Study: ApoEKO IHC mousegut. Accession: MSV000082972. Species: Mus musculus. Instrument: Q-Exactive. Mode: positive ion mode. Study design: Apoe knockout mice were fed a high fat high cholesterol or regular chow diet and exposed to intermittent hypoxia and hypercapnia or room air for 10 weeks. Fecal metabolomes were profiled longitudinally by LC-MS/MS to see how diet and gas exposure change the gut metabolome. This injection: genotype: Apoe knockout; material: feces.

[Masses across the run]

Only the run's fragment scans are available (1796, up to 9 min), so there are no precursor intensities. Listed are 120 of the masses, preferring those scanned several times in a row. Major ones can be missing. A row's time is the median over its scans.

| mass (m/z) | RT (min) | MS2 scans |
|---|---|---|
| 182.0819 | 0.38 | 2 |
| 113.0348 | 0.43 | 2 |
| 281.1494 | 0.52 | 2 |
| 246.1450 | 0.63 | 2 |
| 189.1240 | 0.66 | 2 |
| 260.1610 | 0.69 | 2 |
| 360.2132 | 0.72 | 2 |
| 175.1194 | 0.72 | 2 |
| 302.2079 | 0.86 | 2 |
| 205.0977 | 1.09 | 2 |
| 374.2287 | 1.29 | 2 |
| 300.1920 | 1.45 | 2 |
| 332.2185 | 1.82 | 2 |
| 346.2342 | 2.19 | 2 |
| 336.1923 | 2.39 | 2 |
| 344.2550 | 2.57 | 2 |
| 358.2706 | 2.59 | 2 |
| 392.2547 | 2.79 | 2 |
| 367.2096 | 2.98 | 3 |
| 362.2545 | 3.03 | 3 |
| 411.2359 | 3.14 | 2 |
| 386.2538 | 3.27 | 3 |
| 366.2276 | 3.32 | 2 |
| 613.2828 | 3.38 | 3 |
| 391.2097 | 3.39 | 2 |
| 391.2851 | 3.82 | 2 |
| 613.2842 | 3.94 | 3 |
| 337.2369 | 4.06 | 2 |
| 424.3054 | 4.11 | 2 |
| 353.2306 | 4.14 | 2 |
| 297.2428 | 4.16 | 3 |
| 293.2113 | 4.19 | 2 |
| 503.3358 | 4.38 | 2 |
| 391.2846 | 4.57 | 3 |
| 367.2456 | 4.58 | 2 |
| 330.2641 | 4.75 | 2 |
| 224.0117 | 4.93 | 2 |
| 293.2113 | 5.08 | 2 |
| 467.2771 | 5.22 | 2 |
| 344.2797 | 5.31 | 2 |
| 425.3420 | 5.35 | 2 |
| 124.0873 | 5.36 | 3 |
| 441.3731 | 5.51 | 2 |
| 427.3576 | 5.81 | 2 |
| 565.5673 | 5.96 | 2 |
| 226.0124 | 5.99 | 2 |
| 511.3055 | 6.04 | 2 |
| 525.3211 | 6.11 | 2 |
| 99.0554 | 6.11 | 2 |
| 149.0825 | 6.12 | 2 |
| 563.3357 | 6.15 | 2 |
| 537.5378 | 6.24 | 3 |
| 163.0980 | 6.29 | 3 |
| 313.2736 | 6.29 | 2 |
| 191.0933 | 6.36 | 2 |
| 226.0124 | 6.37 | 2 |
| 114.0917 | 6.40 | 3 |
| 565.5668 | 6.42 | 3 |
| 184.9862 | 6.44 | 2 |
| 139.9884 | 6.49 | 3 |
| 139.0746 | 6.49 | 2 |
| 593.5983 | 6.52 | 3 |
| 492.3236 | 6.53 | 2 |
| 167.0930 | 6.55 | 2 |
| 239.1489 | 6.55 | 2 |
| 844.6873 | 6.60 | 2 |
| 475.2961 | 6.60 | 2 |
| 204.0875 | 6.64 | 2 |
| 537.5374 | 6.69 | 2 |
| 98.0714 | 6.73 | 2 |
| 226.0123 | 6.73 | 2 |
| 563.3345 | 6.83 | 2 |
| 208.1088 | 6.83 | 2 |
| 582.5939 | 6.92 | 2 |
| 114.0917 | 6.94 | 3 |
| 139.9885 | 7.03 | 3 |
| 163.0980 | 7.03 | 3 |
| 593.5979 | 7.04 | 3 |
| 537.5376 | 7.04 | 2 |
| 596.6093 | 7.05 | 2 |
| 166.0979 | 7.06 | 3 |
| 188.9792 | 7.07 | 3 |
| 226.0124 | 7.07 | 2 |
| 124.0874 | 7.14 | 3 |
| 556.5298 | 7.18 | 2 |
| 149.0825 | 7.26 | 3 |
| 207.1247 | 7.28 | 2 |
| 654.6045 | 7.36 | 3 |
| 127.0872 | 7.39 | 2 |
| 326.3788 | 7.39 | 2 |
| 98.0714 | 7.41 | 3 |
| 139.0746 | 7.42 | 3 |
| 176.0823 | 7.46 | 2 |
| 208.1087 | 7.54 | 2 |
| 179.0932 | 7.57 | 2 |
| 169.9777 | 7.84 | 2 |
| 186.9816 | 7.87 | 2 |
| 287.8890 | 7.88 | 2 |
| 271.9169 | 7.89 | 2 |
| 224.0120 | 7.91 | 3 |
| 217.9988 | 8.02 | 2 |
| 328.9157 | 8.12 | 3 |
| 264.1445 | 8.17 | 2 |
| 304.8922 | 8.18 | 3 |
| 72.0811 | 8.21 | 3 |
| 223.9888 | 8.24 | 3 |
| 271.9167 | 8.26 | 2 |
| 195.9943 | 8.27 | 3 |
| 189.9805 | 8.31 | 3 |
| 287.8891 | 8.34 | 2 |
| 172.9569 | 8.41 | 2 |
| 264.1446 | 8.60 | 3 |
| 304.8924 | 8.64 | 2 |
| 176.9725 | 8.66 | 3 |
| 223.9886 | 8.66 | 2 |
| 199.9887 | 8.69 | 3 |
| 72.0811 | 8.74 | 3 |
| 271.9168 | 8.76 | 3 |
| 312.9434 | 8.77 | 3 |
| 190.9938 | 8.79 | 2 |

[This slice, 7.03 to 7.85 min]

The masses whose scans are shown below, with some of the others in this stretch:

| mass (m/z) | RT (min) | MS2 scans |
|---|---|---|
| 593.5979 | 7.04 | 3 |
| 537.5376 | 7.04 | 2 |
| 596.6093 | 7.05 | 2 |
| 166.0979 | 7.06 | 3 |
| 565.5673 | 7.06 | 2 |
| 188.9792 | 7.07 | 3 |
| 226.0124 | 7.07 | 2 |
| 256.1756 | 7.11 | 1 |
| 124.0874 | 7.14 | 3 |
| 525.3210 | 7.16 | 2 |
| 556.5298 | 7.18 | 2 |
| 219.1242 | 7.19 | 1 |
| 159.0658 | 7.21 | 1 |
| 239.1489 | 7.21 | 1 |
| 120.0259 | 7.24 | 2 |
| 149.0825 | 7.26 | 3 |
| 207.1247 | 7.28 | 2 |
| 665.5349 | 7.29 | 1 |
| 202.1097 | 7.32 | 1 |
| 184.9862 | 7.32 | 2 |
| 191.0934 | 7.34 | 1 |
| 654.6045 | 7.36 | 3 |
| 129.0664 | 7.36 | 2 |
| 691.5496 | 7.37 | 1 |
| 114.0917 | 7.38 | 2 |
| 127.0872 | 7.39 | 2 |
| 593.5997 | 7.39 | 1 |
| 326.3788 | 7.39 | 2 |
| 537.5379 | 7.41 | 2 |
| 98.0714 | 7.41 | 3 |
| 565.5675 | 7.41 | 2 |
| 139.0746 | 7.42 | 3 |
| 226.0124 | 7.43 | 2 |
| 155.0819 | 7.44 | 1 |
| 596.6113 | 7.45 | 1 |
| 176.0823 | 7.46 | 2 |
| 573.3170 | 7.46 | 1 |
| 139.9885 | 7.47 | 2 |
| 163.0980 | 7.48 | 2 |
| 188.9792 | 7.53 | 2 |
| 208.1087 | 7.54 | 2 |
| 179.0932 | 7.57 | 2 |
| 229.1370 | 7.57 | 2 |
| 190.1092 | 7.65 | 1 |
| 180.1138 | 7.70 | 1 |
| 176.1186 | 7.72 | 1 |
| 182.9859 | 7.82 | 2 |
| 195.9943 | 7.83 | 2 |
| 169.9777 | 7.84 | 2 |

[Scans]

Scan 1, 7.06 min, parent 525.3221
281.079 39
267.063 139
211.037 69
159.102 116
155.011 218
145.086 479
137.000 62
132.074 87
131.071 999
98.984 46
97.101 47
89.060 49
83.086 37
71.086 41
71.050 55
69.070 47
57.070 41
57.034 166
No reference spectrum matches. No formula scored well. Low-mass fragments fit 159.102 C8H15O3+, 145.086 C7H13O3+, 131.071 C6H11O3+, 71.050 C4H7O+, 57.034 C3H5O+.

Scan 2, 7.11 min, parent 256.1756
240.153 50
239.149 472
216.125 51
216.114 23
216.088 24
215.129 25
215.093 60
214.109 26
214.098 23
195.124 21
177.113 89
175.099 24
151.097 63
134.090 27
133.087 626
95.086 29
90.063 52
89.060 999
[M+NH4]+ of C10H22O6, probably pentaethylene glycol, OCCOCCOCCOCCOCCO.
Structure candidates for C10H22O6 [M+NH4]+, most likely first: pentaethylene glycol, OCCOCCOCCOCCOCCO 0.89 | something else 0.11

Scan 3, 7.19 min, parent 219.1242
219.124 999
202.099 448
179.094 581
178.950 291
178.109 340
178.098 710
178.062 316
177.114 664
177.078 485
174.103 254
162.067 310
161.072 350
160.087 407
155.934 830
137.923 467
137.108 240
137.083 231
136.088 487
Best ion formula, uncertain: C11H15N4O+. This spectrum alone may not be enough to confirm it.

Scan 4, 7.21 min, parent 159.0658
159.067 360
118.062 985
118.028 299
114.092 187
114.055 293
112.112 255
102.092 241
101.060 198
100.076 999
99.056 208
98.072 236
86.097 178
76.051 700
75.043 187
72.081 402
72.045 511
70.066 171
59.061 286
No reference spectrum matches. No formula scored well. Low-mass fragments fit 114.055 C5H8NO2+, 101.060 C5H9O2+, 99.056 C4H7N2O+, 98.072 C4H8N3+.

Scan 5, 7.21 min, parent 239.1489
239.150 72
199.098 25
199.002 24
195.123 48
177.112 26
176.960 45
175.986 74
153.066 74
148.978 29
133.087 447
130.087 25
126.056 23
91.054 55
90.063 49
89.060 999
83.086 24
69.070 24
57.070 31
Tentatively pentaethylene glycol, OCCOCCOCCOCCOCCO or a related isomer (C10H22O6, [M+H]+).
Structure candidates for C10H22O6 [M+H]+, most likely first: pentaethylene glycol, OCCOCCOCCOCCOCCO 0.45 | 4-[2-[2-(2-hydroxyethoxy)ethoxy]ethoxy]butane-1,3-diol, OCCOCCOCCOCC(O)CCO 0.04 | something else 0.51

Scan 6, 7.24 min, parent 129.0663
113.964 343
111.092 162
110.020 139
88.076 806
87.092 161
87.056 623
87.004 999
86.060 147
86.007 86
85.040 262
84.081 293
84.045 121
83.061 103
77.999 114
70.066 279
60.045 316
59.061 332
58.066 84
Best ion formula, uncertain: C5H9N2O2+. Some main peaks are unassigned, so the spectrum may be mixed.

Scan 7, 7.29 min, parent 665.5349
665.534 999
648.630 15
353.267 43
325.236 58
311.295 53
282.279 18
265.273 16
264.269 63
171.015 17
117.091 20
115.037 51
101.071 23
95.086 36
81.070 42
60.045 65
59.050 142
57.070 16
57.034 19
Best ion formula, uncertain: C38H74NaO7+.

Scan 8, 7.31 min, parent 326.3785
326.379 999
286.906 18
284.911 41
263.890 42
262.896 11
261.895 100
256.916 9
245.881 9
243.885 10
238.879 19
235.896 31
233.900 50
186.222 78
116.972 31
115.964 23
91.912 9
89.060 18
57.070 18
Best ion formula, uncertain: C22H48N+.

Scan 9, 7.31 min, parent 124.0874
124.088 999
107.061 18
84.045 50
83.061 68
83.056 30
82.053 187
Best ion formula, uncertain: C6H10N3+.

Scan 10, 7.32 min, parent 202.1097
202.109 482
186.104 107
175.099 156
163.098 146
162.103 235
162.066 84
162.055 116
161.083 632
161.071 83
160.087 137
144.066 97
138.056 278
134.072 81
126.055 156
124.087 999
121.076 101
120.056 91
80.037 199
Best ion formula, uncertain: C10H12N5+. This spectrum alone may not be enough to confirm it.

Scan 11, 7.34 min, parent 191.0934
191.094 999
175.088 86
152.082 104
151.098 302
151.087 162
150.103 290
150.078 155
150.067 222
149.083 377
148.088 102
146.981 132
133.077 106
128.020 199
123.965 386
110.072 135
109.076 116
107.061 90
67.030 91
Best ion formula, uncertain: C9H11N4O+.

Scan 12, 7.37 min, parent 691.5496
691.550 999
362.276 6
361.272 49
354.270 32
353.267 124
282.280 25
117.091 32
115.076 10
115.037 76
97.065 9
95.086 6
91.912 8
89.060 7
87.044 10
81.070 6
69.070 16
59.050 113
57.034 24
C40H76NaO7+; most likely C40H76O7 as [M+Na]+. No structure assigned.

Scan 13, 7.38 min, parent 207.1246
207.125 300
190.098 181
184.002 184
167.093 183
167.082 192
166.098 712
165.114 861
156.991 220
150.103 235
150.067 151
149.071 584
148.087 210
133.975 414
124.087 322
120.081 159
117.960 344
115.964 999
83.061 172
Best ion formula, uncertain: C10H15N4O+. A better scan would help confirm this.

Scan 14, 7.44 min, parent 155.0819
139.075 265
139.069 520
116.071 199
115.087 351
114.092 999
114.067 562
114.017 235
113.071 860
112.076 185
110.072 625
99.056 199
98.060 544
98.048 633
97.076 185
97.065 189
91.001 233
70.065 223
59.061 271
Best ion formula, uncertain: C7H11N2O2+.

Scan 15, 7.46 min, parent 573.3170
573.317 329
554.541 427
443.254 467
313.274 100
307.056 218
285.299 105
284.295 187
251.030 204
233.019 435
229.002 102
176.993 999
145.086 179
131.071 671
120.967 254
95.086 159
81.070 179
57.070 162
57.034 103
C31H45N2O8+; most likely C31H44N2O8 as [M+H]+. No structure assigned.
Structure candidates for C31H44N2O8 [M+H]+, most likely first: CC1OC(OC2CCC3(C=NCC#N)C4CCC5(C)C(C6=CC(=O)OC6)CCC5(O)C4CCC3(O)C2)CC(O)C1O 0.39 | something else 0.61

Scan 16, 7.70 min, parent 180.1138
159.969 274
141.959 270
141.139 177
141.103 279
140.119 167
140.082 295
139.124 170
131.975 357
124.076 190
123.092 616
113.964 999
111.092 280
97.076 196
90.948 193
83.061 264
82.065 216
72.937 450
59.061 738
The ion is C9H14N3O+. A better scan would help confirm this.

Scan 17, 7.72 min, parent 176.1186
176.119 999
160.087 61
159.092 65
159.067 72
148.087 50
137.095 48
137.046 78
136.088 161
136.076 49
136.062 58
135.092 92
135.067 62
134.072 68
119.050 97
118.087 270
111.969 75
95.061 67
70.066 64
The ion is C10H14N3+. A better scan would help confirm this.

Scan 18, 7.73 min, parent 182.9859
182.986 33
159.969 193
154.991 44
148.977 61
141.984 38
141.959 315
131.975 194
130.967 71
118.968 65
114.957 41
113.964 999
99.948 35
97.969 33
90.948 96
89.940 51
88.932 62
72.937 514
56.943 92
Likely inorganic or metal-containing ion.

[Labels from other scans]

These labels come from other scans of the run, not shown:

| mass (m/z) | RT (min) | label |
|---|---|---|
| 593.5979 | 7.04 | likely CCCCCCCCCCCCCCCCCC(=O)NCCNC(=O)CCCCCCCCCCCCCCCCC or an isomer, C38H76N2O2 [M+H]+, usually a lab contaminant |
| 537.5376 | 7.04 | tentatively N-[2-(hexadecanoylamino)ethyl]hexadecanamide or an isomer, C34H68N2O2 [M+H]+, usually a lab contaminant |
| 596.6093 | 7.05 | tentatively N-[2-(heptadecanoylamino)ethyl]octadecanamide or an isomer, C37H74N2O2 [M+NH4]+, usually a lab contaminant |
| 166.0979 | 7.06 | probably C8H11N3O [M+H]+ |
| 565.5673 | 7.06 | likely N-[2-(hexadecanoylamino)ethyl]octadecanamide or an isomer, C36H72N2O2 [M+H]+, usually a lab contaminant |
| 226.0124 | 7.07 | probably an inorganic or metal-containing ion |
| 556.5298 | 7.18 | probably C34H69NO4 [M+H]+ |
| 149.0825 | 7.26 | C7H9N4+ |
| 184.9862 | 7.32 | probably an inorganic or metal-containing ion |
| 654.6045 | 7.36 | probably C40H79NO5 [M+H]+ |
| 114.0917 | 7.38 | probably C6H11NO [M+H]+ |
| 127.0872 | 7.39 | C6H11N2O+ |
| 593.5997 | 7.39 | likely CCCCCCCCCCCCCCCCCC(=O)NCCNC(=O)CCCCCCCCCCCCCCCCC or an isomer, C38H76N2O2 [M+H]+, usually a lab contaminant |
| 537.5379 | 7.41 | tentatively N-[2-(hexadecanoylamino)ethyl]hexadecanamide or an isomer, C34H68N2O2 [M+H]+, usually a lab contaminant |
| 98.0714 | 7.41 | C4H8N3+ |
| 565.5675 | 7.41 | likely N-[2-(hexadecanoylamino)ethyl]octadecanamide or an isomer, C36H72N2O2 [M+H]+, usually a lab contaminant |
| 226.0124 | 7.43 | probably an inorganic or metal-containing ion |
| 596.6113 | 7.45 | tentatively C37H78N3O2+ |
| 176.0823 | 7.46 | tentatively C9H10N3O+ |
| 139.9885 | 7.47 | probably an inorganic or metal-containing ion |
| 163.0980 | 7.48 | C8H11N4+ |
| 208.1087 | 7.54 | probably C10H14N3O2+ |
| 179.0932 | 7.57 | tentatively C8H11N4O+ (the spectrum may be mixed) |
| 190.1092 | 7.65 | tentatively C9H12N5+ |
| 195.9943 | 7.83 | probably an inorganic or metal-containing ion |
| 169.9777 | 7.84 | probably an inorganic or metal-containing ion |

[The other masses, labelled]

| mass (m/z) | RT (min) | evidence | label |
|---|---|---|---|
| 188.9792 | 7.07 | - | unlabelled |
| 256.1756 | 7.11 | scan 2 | likely pentaethylene glycol, C10H22O6 [M+NH4]+, usually a lab contaminant |
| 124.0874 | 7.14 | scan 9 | tentatively C6H10N3+ |
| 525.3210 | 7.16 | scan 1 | unlabelled |
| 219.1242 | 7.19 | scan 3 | tentatively C11H15N4O+ |
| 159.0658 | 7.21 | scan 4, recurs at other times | unlabelled (perhaps background, or a peak's tail) |
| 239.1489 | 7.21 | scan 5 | tentatively pentaethylene glycol or an isomer, C10H22O6 [M+H]+, usually a lab contaminant |
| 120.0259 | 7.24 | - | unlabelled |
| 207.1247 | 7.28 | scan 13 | tentatively C10H15N4O+ |
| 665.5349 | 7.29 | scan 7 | tentatively C38H74NaO7+ |
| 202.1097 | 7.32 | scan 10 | tentatively C10H12N5+ |
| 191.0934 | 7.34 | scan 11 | tentatively C9H11N4O+ |
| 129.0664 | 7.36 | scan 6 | tentatively C5H9N2O2+ (the spectrum may be mixed) |
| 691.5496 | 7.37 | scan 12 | probably C40H76O7 [M+Na]+ |
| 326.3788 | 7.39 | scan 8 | tentatively C22H48N+ |
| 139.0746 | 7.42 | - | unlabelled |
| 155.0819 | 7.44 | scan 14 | tentatively C7H11N2O2+ |
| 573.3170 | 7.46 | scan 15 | probably C31H44N2O8 [M+H]+ |
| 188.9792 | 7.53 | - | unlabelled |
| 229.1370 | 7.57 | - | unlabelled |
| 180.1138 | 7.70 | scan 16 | probably C9H14N3O+ |
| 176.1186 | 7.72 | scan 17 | probably C10H14N3+ |
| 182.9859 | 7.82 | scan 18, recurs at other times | probably an inorganic or metal-containing ion (perhaps background, or a peak's tail) |